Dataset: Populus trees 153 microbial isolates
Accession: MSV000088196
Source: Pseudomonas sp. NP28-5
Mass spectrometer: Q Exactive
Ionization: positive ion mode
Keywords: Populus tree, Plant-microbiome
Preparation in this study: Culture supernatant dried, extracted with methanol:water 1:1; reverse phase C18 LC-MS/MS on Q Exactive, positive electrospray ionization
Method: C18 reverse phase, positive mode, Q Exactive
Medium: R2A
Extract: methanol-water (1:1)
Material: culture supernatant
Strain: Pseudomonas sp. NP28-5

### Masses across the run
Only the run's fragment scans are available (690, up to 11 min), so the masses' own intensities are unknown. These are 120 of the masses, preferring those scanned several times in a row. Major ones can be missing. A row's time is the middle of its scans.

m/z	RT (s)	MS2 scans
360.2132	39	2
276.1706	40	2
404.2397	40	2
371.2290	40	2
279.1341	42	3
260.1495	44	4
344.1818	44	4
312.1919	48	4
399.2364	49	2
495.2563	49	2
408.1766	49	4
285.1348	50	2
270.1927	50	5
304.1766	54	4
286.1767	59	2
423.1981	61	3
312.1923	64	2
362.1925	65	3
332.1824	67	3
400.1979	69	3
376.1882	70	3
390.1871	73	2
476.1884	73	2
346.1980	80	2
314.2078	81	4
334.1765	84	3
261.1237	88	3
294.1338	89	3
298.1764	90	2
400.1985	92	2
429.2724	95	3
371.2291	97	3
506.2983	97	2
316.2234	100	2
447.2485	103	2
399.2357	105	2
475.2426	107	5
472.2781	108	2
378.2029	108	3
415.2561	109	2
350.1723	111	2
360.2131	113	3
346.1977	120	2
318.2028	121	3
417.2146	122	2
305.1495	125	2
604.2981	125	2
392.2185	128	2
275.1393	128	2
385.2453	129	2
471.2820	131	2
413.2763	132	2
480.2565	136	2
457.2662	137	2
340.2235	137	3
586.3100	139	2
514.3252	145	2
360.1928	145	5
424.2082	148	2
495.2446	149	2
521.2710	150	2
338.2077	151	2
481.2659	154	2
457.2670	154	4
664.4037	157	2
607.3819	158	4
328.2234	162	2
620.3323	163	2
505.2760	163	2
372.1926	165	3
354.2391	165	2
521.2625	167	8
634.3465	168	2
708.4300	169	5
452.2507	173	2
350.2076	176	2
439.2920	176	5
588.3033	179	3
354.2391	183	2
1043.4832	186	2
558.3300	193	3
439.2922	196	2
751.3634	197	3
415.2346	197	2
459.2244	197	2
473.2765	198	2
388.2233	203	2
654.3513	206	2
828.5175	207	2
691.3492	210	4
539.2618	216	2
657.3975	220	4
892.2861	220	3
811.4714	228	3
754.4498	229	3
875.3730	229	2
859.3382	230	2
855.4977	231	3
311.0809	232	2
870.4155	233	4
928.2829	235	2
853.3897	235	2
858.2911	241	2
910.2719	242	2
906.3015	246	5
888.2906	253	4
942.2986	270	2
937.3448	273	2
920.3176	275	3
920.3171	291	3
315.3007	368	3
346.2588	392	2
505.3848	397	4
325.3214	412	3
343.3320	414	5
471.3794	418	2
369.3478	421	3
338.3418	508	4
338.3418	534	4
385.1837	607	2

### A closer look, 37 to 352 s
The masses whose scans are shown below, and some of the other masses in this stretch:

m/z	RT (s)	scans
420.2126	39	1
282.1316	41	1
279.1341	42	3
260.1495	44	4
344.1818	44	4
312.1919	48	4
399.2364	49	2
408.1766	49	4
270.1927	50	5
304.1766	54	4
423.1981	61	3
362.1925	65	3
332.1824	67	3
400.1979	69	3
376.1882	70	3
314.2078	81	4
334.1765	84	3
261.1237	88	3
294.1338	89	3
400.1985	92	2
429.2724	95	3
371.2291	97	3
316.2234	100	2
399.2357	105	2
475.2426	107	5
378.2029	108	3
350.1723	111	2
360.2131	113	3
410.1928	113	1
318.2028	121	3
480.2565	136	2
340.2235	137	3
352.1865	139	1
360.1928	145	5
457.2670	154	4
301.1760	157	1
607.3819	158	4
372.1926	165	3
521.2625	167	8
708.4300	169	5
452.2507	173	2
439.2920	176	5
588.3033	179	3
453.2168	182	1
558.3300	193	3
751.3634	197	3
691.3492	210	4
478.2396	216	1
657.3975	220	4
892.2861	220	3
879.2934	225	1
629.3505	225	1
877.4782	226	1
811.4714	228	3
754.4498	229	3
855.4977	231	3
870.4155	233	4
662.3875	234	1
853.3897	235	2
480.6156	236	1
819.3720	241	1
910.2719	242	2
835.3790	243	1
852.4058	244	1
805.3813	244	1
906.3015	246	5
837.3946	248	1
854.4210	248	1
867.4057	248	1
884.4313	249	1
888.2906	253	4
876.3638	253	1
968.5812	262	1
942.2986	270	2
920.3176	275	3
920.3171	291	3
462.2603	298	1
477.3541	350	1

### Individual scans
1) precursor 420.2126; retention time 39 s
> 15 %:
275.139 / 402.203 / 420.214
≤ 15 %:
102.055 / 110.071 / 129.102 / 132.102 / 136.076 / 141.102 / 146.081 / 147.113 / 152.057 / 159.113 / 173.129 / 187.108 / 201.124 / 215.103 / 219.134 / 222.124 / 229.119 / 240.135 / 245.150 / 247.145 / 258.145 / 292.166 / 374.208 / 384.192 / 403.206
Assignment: Composition C21H30N3O6+; not identified further. (p = 0.98).
Assigned peaks: 420.214 = precursor; 402.203 = C21H28N3O5+ loss of H2O; 384.192 = C21H26N3O4+ loss of 2 H2O; 374.208 = C20H28N3O4+ loss of CH2O2; 292.166 = C15H22N3O3+; 275.139 = C15H19N2O3+; 258.145 = C11H20N3O4+; 247.145 = C14H19N2O2+; 245.150 = C11H21N2O4+; 240.135 = C11H18N3O3+; 229.119 = C10H17N2O4+; 222.124 = C11H16N3O2+; 219.134 = C9H19N2O4+; 215.103 = C9H15N2O4+; 201.124 = C9H17N2O3+; 187.108 = C8H15N2O3+; 173.129 = C8H17N2O2+; 159.113 = C7H15N2O2+; 147.113 = C6H15N2O2+; 146.081 = C6H12NO3+; 141.102 = C7H13N2O+; 136.076 = C8H10NO+; 132.102 = C6H14NO2+; 110.071 = C5H8N3+; 102.055 = C4H8NO2+

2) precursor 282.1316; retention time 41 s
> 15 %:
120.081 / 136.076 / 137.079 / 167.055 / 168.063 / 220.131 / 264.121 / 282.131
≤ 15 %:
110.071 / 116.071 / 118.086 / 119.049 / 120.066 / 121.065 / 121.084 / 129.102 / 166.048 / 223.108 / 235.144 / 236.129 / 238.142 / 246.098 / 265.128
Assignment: Likely formula C12H21NO5 ([M+Na]+, ion C12H21NNaO5+). (p = 0.92). Likely class: Carboxylic acids and derivatives. Another ion of the same compound would help confirm this.
Assigned peaks: 282.131 = precursor; 264.121 = C12H19NNaO4+ loss of H2O; 220.131 = C11H19NNaO2+ loss of CH2O3; 168.063 = C6H11NNaO3+; 166.048 = C6H9NNaO3+; 136.076 = C8H10NO+; 116.071 = C5H10NO2+

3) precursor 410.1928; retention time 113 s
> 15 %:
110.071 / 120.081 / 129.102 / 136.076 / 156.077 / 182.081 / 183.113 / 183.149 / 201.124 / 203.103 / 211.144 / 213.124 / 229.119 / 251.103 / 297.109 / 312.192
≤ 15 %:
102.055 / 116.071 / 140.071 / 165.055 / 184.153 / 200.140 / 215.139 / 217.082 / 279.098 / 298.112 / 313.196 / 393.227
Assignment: Likely formula C19H27N3O7 ([M+H]+, ion C19H28N3O7+). (p = 1.00).
Structure candidates for C19H27N3O7 [M+H]+, most likely first: Leu-Asp-Tyr, CC(C)CC(N)C(=O)NC(CC(=O)O)C(=O)NC(Cc1ccc(O)cc1)C(=O)O, p=7%; Ile-Asp-Tyr, CCC(C)C(N)C(=O)NC(CC(=O)O)C(=O)NC(Cc1ccc(O)cc1)C(=O)O, p=4%; other, p=89%
Assigned peaks: 312.192 = C15H26N3O4+ loss of C4H2O3; 297.109 = C13H17N2O6+; 279.098 = C13H15N2O5+; 251.103 = C12H15N2O4+; 229.119 = C10H17N2O4+; 217.082 = C8H13N2O5+; 215.139 = C10H19N2O3+; 213.124 = C10H17N2O3+; 211.144 = C11H19N2O2+; 203.103 = C8H15N2O4+; 201.124 = C9H17N2O3+; 200.140 = C9H18N3O2+; 183.149 = C10H19N2O+; 183.113 = C9H15N2O2+; 182.081 = C9H12NO3+; 165.055 = C9H9O3+; 156.077 = C6H10N3O2+; 140.071 = C7H10NO2+; 136.076 = C8H10NO+; 116.071 = C5H10NO2+; 110.071 = C5H8N3+; 102.055 = C4H8NO2+

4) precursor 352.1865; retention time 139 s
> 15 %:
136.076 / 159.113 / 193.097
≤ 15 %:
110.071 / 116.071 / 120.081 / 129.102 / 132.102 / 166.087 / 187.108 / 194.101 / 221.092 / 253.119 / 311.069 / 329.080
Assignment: Likely formula C17H25N3O5 ([M+H]+, ion C17H26N3O5+). (p = 0.96).
Structure candidates for C17H25N3O5 [M+H]+, most likely first: Gly-Tyr-Ile, CCC(C)C(NC(=O)C(Cc1ccc(O)cc1)NC(=O)CN)C(=O)O, p=11%; Gly-Tyr-Leu, CC(C)CC(NC(=O)C(Cc1ccc(O)cc1)NC(=O)CN)C(=O)O, p=10%; other, p=79%
Assigned peaks: 221.092 = C11H13N2O3+; 193.097 = C10H13N2O2+; 187.108 = C8H15N2O3+; 166.087 = C9H12NO2+; 159.113 = C7H15N2O2+; 136.076 = C8H10NO+; 132.102 = C6H14NO2+

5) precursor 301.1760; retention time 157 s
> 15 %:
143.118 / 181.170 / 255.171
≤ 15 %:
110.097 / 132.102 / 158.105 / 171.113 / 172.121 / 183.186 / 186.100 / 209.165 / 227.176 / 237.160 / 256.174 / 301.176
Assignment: Likely formula C14H24N2O5 ([M+H]+, ion C14H25N2O5+). (p = 0.89).
Assigned peaks: 301.176 = precursor; 255.171 = C13H23N2O3+ loss of CH2O2; 227.176 = C12H23N2O2+ loss of C2H2O3; 209.165 = C12H21N2O+ loss of C2H4O4; 181.170 = C11H21N2+; 171.113 = C8H15N2O2+; 143.118 = C7H15N2O+; 110.097 = C7H12N+

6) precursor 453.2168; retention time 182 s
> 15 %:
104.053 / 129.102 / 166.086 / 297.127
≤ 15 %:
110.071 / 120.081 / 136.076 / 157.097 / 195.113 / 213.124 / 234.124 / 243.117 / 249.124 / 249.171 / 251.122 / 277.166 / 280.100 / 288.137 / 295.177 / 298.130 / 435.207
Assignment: Likely formula C21H32N4O5S ([M+H]+, ion C21H33N4O5S+). (p = 1.00).
Assigned peaks: 297.127 = C14H21N2O3S+; 249.124 = C13H17N2O3+; 234.124 = C12H16N3O2+; 166.086 = C9H12NO2+; 157.097 = C7H13N2O2+; 136.076 = C8H10NO+; 110.071 = C5H8N3+; 104.053 = C4H10NS+

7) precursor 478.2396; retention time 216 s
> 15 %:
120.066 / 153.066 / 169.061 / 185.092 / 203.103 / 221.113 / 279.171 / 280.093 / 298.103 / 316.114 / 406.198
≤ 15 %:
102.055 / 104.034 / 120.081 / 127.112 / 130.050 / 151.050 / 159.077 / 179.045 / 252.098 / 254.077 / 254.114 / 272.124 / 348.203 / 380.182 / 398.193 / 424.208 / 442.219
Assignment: Likely formula C20H35N3O10 ([M+H]+, ion C20H36N3O10+). (p = 0.96).
Assigned peaks: 442.219 = C20H32N3O8+ loss of 2 H2O; 424.208 = C20H30N3O7+ loss of 3 H2O; 406.198 = C20H28N3O6+; 398.193 = C18H28N3O7+; 380.182 = C18H26N3O6+; 348.203 = C16H30NO7+; 316.114 = C12H18N3O7+; 279.171 = C15H23N2O3+; 272.124 = C11H18N3O5+; 254.114 = C11H16N3O4+; 254.077 = C10H12N3O5+; 252.098 = C11H14N3O4+; 221.113 = C8H17N2O5+; 203.103 = C8H15N2O4+; 185.092 = C8H13N2O3+; 179.045 = C8H7N2O3+; 169.061 = C7H9N2O3+; 159.077 = C6H11N2O3+; 153.066 = C7H9N2O2+; 151.050 = C7H7N2O2+; 130.050 = C5H8NO3+; 127.112 = C8H15O+; 104.034 = C3H6NO3+; 102.055 = C4H8NO2+

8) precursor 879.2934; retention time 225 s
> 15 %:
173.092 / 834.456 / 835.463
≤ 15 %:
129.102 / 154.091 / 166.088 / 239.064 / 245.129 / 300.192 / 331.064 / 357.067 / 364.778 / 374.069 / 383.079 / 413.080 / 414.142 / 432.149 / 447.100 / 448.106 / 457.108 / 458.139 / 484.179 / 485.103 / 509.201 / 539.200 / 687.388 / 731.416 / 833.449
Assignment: Fragments with one fitting formula: 173.092 C7H13N2O3+.

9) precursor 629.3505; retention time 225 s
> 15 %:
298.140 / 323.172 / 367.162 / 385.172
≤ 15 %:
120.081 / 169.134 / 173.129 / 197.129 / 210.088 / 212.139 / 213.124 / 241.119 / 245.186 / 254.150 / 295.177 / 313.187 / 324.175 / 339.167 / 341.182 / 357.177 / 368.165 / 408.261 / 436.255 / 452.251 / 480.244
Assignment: Best ion formula, uncertain: C28H49N6O10+. (p = 0.65).
Assigned peaks: 480.244 = C22H34N5O7+; 385.172 = C16H25N4O7+; 341.182 = C15H25N4O5+; 323.172 = C15H23N4O4+; 298.140 = C13H20N3O5+; 295.177 = C14H23N4O3+; 254.150 = C12H20N3O3+; 245.186 = C12H25N2O3+; 241.119 = C11H17N2O4+; 210.088 = C9H12N3O3+; 197.129 = C10H17N2O2+; 173.129 = C8H17N2O2+

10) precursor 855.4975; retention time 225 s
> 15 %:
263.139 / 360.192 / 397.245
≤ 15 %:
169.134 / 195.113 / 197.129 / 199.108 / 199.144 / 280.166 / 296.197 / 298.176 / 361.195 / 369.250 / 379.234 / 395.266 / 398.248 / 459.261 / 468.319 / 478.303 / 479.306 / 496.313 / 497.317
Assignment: Tentatively CC(C)C(NC(=O)C(NC(=O)C1CCCN1C(=O)C(N)C(C)O)C(C)C)C(=O)NC(C(=O)N1CCCC1C(=O)N1CCCC1C(=O)NC(Cc1ccccc1)C(=O)O)C(C)C or a related isomer (C43H66N8O10, [M+H]+). (p = 0.63).
Assigned peaks: 298.176 = C14H24N3O4+; 296.197 = C15H26N3O3+; 280.166 = C14H22N3O3+; 263.139 = C14H19N2O3+; 197.129 = C10H17N2O2+; 169.134 = C9H17N2O+

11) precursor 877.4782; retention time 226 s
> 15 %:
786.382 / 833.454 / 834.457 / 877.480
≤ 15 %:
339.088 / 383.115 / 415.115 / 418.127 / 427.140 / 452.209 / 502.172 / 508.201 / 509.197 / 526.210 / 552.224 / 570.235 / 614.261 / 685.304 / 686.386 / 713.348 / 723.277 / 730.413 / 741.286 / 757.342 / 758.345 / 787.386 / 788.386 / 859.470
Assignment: Appears at about the same time as scan 10, and the two masses fit one molecule, C43H66N8O10, as [M+H]+ there and [M+Na]+ here. That would make the ion C43H66N8NaO10+.
Assigned peaks: 877.480 = precursor; 859.470 = C43H64N8NaO9+ loss of H2O; 526.210 = C28H32NO9+; 509.197 = C19H30N6NaO9+; 508.201 = C20H31N5NaO9+

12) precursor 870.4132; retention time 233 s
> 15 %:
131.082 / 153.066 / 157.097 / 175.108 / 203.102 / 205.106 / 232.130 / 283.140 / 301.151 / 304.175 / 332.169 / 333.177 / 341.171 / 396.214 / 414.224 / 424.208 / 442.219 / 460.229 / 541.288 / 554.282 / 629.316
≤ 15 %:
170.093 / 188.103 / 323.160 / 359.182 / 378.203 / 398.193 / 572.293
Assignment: Fragments with one fitting formula: 170.093 C7H12N3O2+, 157.097 C7H13N2O2+, 153.066 C7H9N2O2+, 131.082 C5H11N2O2+.

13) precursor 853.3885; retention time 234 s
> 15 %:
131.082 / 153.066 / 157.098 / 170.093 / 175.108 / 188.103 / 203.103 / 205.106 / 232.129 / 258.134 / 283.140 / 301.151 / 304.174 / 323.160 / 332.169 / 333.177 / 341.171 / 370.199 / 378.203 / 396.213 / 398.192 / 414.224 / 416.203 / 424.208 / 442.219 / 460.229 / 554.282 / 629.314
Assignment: Best ion formula, uncertain: C32H57N10O17+. (p = 0.67).
Structure candidates for C32H56N10O17 [M+H]+, most likely first: Gramibactin B, CCCCCCCC(=O)NC(C(=O)NC(C(=O)NC(C(=O)NC(CCC[N+]([O-])=NO)C(=O)NCC(=O)NC(CCC[N+]([O-])=NO)C(=O)O)C(C)O)C(C)O)C(O)C(=O)O, p=16%; other, p=84%
Assigned peaks: 341.171 = C16H25N2O6+; 333.177 = C13H25N4O6+; 323.160 = C16H23N2O5+; 301.151 = C12H21N4O5+; 283.140 = C12H19N4O4+; 258.134 = C12H20NO5+; 232.129 = C9H18N3O4+; 203.103 = C8H15N2O4+; 188.103 = C7H14N3O3+; 175.108 = C7H15N2O3+; 170.093 = C7H12N3O2+; 157.098 = C7H13N2O2+; 153.066 = C7H9N2O2+; 131.082 = C5H11N2O2+

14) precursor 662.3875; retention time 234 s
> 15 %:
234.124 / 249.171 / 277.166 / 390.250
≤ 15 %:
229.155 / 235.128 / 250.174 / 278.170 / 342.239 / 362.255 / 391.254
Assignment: Best ion formula, uncertain: C32H52N7O8+. Another ion of the same compound would help confirm this. (p = 0.61).
Assigned peaks: 277.166 = C14H21N4O2+; 249.171 = C13H21N4O+; 234.124 = C12H16N3O2+; 229.155 = C11H21N2O3+

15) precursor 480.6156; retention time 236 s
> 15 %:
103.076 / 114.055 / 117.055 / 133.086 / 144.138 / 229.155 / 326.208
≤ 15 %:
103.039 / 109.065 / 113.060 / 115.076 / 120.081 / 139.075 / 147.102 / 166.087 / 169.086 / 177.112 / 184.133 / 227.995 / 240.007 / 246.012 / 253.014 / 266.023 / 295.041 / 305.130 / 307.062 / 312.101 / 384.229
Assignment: Fragments with one fitting formula: 147.102 C7H15O3+, 144.138 C8H18NO+, 133.086 C6H13O3+, 117.055 C5H9O3+, 115.076 C6H11O2+, 114.055 C5H8NO2+, 113.060 C6H9O2+, 109.065 C7H9O+, 103.076 C5H11O2+, 103.039 C4H7O3+.

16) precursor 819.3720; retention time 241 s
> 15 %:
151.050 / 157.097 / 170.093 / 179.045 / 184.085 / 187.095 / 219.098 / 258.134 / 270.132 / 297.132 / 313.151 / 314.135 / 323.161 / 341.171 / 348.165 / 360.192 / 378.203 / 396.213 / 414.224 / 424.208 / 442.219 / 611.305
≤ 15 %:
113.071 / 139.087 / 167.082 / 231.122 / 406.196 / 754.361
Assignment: Fragments with one fitting formula: 170.093 C7H12N3O2+, 167.082 C8H11N2O2+, 157.097 C7H13N2O2+, 139.087 C7H11N2O+, 113.071 C5H9N2O+.

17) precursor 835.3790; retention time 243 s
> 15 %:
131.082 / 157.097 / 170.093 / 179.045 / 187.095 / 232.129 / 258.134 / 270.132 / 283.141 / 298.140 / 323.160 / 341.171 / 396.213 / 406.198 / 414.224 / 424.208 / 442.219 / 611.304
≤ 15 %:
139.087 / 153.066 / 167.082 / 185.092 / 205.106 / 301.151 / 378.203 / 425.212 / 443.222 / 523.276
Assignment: Fragments with one fitting formula: 170.093 C7H12N3O2+, 167.082 C8H11N2O2+, 157.097 C7H13N2O2+, 153.066 C7H9N2O2+, 139.087 C7H11N2O+, 131.082 C5H11N2O2+.

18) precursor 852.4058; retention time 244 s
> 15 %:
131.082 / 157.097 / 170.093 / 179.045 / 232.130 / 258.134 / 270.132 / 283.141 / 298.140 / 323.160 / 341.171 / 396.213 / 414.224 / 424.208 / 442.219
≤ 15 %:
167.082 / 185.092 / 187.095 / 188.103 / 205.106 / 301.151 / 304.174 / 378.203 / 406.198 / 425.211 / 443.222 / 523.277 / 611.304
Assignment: Fragments with one fitting formula: 170.093 C7H12N3O2+, 167.082 C8H11N2O2+, 157.097 C7H13N2O2+, 131.082 C5H11N2O2+.

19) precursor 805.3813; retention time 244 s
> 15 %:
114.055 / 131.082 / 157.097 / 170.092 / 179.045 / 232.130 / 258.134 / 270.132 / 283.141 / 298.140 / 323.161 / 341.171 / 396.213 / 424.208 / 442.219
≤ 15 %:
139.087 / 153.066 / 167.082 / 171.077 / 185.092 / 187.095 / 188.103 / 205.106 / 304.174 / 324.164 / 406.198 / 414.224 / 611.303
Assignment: Fragments with one fitting formula: 171.077 C7H11N2O3+, 170.092 C7H12N3O2+, 167.082 C8H11N2O2+, 157.097 C7H13N2O2+, 153.066 C7H9N2O2+, 139.087 C7H11N2O+, 131.082 C5H11N2O2+, 114.055 C5H8NO2+.

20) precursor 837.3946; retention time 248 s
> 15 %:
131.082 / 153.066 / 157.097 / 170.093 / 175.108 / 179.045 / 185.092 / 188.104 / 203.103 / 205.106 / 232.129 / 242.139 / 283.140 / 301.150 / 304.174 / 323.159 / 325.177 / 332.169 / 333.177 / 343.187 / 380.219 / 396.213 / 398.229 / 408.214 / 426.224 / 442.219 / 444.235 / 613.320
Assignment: Fragments with one fitting formula: 170.093 C7H12N3O2+, 157.097 C7H13N2O2+, 153.066 C7H9N2O2+, 131.082 C5H11N2O2+.

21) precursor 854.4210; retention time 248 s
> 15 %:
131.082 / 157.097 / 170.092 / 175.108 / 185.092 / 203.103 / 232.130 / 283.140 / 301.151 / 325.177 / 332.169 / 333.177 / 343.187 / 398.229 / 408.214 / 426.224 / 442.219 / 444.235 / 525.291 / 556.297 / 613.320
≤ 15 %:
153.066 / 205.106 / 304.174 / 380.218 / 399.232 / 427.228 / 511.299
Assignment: Fragments with one fitting formula: 170.092 C7H12N3O2+, 157.097 C7H13N2O2+, 153.066 C7H9N2O2+, 131.082 C5H11N2O2+.

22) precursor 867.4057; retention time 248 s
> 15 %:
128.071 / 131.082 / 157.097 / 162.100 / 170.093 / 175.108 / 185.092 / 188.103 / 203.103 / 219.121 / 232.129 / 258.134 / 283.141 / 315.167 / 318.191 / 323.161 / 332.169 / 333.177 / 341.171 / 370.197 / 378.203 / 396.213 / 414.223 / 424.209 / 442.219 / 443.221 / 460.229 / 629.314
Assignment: Best ion formula, uncertain: C33H59N10O17+. (p = 0.55).
Assigned peaks: 370.197 = C17H28N3O6+; 333.177 = C13H25N4O6+; 318.191 = C15H28NO6+; 258.134 = C12H20NO5+; 232.129 = C9H18N3O4+; 203.103 = C8H15N2O4+; 188.103 = C7H14N3O3+; 185.092 = C8H13N2O3+; 175.108 = C7H15N2O3+; 170.093 = C7H12N3O2+; 157.097 = C7H13N2O2+; 131.082 = C5H11N2O2+; 128.071 = C6H10NO2+

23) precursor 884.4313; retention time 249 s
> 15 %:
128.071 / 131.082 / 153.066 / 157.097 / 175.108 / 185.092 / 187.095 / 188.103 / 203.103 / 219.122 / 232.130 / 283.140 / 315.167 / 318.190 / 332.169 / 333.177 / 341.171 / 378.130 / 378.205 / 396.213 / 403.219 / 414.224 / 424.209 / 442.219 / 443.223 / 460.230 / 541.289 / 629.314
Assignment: Fragments with one fitting formula: 157.097 C7H13N2O2+, 153.066 C7H9N2O2+, 131.082 C5H11N2O2+, 128.071 C6H10NO2+.

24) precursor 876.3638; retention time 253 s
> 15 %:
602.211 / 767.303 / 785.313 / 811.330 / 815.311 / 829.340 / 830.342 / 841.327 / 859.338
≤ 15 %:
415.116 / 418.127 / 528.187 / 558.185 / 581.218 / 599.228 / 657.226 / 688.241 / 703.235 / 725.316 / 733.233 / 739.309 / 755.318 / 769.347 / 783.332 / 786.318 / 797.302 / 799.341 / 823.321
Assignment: Precursor loses NH3 to 859.338, H2O + NH3 to 841.327.

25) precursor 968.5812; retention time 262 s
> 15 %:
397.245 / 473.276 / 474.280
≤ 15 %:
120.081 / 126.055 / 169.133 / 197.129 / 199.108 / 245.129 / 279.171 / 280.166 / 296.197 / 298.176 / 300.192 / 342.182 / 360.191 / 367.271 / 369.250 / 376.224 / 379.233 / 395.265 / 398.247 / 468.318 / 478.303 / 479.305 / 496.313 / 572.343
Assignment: Tentatively CC(C)CC(NC(=O)C(Cc1ccccc1)NC(=O)C1CCCN1C(=O)C1CCCN1C(=O)C(NC(=O)C(NC(=O)C(NC(=O)C1CCCN1C(=O)C(N)C(C)O)C(C)C)C(C)C)C(C)C)C(=O)O or a related isomer (C49H77N9O11, [M+H]+). (p = 0.50).
Structure candidates for C49H77N9O11 [M+H]+, most likely first: CC(C)CC(NC(=O)C(Cc1ccccc1)NC(=O)C1CCCN1C(=O)C1CCCN1C(=O)C(NC(=O)C(NC(=O)C(NC(=O)C1CCCN1C(=O)C(N)C(C)O)C(C)C)C(C)C)C(C)C)C(=O)O, p=38%; other, p=62%
Assigned peaks: 360.191 = C19H26N3O4+; 298.176 = C14H24N3O4+; 296.197 = C15H26N3O3+; 279.171 = C15H23N2O3+; 197.129 = C10H17N2O2+

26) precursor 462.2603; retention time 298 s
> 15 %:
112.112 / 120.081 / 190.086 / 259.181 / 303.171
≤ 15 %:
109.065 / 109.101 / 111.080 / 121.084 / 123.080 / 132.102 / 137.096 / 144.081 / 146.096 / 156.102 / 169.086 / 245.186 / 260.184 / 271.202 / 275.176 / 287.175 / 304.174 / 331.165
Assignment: Likely formula C24H35N3O6 ([M+H]+, ion C24H36N3O6+). (p = 0.87).
Assigned peaks: 303.171 = C17H23N2O3+; 287.175 = C17H23N2O2+; 271.202 = C14H27N2O3+; 259.181 = C16H23N2O+; 190.086 = C11H12NO2+; 169.086 = C9H13O3+; 156.102 = C8H14NO2+; 146.096 = C10H12N+; 123.080 = C8H11O+; 112.112 = C7H14N+

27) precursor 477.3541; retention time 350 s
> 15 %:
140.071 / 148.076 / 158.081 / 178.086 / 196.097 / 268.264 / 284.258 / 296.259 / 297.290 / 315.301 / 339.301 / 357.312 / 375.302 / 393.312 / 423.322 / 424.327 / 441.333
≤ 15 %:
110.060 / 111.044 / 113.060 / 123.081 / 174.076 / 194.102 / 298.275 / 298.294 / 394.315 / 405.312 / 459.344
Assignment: Best ion formula, uncertain: C24H49N2O7+. (p = 0.50).
Assigned peaks: 459.344 = C24H47N2O6+ loss of H2O; 441.333 = C24H45N2O5+ loss of 2 H2O; 423.322 = C24H43N2O4+ loss of 3 H2O; 405.312 = C24H41N2O3+; 393.312 = C23H41N2O3+; 375.302 = C23H39N2O2+; 357.312 = C20H41N2O3+; 339.301 = C20H39N2O2+; 315.301 = C18H39N2O2+; 298.275 = C18H36NO2+; 297.290 = C18H37N2O+; 296.259 = C18H34NO2+; 284.258 = C17H34NO2+; 268.264 = C17H34NO+; 196.097 = C10H14NO3+; 194.102 = C7H16NO5+; 178.086 = C10H12NO2+; 174.076 = C7H12NO4+; 158.081 = C7H12NO3+; 148.076 = C9H10NO+; 140.071 = C7H10NO2+; 123.081 = C8H11O+; 113.060 = C6H9O2+; 111.044 = C6H7O2+; 110.060 = C6H8NO+

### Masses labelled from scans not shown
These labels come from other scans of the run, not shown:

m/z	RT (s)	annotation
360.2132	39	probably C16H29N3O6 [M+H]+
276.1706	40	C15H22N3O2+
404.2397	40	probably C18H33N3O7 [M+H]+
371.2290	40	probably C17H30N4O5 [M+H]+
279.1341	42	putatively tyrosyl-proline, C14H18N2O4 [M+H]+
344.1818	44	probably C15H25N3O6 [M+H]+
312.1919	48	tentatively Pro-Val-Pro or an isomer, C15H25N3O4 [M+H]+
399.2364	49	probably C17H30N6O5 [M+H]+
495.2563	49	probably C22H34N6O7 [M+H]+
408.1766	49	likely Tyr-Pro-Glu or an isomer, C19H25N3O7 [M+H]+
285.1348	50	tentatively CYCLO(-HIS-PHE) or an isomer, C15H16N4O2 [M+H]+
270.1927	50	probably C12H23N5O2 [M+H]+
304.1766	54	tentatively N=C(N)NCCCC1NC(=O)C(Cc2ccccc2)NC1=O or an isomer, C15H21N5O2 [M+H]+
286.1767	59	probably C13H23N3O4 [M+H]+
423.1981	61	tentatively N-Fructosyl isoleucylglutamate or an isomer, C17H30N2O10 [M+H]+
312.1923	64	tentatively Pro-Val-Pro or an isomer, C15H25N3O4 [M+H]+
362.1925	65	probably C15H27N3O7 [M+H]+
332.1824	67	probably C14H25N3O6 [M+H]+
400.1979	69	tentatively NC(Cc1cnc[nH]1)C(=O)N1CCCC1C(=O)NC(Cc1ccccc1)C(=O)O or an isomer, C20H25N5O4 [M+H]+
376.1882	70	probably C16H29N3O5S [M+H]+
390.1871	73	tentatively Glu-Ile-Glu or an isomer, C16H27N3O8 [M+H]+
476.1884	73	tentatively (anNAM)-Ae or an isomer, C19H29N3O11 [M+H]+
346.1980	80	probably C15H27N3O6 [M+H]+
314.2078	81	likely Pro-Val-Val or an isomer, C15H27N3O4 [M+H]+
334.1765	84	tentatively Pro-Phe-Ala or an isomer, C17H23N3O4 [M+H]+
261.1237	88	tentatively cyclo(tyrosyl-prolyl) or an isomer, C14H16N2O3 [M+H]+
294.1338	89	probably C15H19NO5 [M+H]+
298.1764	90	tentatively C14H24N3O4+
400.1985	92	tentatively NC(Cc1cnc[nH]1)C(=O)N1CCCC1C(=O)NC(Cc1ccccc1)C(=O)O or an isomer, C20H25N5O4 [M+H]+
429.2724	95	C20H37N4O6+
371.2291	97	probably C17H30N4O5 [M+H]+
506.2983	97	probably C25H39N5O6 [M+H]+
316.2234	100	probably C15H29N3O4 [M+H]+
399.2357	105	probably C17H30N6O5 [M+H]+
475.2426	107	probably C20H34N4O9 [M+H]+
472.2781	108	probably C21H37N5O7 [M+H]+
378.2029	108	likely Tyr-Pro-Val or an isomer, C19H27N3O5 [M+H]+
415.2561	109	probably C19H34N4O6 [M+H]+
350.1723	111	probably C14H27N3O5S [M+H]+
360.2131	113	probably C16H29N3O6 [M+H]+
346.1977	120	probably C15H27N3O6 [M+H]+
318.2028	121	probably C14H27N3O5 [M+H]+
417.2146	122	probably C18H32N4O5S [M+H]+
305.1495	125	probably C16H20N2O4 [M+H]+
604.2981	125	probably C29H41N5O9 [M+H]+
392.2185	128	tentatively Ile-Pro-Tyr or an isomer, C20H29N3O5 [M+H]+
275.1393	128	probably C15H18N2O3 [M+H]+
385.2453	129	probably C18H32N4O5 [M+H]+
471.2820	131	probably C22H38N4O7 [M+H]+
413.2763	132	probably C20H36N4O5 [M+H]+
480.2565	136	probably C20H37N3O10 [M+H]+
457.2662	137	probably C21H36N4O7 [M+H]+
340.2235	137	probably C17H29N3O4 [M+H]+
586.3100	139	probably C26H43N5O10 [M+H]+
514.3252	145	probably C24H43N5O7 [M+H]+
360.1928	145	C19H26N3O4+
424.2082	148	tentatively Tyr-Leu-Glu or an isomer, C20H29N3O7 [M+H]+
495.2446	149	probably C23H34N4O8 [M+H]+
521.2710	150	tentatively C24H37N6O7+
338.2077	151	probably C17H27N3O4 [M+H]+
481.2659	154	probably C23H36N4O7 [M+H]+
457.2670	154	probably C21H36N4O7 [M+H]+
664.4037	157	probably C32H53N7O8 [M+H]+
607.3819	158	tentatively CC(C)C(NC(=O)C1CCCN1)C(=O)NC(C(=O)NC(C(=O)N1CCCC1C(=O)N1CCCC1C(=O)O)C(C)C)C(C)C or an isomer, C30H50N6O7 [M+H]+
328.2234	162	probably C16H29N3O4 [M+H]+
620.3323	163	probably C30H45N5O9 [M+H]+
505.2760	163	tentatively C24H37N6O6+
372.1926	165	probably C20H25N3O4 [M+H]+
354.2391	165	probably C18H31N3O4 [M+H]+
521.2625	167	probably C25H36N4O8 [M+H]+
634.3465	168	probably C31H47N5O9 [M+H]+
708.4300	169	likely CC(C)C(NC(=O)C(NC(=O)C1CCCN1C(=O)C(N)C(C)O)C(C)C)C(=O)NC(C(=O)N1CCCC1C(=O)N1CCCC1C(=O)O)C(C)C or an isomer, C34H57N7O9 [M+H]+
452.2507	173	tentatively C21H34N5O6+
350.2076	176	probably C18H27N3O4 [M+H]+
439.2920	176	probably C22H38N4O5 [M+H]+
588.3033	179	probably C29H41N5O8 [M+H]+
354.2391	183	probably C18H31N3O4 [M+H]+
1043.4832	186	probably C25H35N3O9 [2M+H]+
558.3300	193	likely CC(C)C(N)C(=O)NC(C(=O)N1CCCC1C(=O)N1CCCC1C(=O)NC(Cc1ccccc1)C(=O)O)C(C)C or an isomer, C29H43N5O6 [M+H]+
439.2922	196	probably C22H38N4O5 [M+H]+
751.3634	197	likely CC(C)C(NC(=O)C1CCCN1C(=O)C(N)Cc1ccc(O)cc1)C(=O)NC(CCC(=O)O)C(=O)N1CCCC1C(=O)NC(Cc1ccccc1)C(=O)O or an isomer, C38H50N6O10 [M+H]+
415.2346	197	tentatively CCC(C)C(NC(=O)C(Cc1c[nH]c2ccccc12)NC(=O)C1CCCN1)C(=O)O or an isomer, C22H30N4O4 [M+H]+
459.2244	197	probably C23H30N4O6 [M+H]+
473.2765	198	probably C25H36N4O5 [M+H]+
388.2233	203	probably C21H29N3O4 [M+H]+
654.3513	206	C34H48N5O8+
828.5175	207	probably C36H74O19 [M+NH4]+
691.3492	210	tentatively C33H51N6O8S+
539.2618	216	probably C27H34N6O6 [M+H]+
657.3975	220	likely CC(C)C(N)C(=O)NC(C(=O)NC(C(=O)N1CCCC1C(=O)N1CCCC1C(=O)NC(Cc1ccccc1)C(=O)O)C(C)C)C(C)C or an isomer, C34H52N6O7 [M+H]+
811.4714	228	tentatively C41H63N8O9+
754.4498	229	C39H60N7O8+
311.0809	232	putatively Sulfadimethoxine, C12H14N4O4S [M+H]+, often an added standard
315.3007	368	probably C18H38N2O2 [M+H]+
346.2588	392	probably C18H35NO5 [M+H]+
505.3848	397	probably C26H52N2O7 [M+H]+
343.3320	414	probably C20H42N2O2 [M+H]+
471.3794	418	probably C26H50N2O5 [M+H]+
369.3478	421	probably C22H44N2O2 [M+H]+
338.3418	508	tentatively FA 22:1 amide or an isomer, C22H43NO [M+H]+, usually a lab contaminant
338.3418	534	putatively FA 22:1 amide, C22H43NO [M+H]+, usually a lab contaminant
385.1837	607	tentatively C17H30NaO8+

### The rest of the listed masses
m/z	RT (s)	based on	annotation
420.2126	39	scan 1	C21H30N3O6+
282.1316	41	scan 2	probably C12H21NO5 [M+Na]+
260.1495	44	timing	probably [M+H]+ of the molecule that gives 282.1316 (C12H21NO5)
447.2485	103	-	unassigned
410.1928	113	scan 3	probably C19H27N3O7 [M+H]+
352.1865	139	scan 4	probably C17H25N3O5 [M+H]+
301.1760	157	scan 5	probably C14H24N2O5 [M+H]+
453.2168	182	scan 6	probably C21H32N4O5S [M+H]+
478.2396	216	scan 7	probably C20H35N3O10 [M+H]+
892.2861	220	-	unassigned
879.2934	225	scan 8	unassigned
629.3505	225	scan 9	tentatively C28H49N6O10+
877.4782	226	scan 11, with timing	probably [M+Na]+ of the molecule that gives 855.4977 (C43H66N8O10)
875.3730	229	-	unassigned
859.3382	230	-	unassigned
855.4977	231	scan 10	tentatively CC(C)C(NC(=O)C(NC(=O)C1CCCN1C(=O)C(N)C(C)O)C(C)C)C(=O)NC(C(=O)N1CCCC1C(=O)N1CCCC1C(=O)NC(Cc1ccccc1)C(=O)O)C(C)C or an isomer, C43H66N8O10 [M+H]+
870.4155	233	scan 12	unassigned
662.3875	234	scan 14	tentatively C32H52N7O8+
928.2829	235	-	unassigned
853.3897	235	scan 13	tentatively C32H57N10O17+
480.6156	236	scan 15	unassigned
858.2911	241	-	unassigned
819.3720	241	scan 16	unassigned
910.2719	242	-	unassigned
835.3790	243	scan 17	unassigned
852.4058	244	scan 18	unassigned
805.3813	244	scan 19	unassigned
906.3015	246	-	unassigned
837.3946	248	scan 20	unassigned
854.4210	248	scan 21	unassigned
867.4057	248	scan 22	tentatively C33H59N10O17+
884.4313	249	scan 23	unassigned
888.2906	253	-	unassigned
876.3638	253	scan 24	unassigned
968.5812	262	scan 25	tentatively CC(C)CC(NC(=O)C(Cc1ccccc1)NC(=O)C1CCCN1C(=O)C1CCCN1C(=O)C(NC(=O)C(NC(=O)C(NC(=O)C1CCCN1C(=O)C(N)C(C)O)C(C)C)C(C)C)C(C)C)C(=O)O or an isomer, C49H77N9O11 [M+H]+
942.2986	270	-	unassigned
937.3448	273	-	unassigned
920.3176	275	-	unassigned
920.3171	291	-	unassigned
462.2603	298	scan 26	probably C24H35N3O6 [M+H]+
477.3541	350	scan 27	tentatively C24H49N2O7+
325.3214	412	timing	probably [M+H-H2O]+ of the molecule that gives 343.3320 (C20H42N2O2)

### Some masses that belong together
- At 41 s, 2 masses probably come from one molecule, C12H21NO5: 282.1316 [M+Na]+ and 260.1495 [M+H]+.
- At 231 s, 2 masses probably come from one molecule, tentatively CC(C)C(NC(=O)C(NC(=O)C1CCCN1C(=O)C(N)C(C)O)C(C)C)C(=O)NC(C(=O)N1CCCC1C(=O)N1CCCC1C(=O)NC(Cc1ccccc1)C(=O)O)C(C)C or an isomer (C43H66N8O10): 855.4977 [M+H]+ and 877.4782 [M+Na]+.
- At 414 s, 2 masses probably come from one molecule, C20H42N2O2: 343.3320 [M+H]+ and 325.3214 [M+H-H2O]+.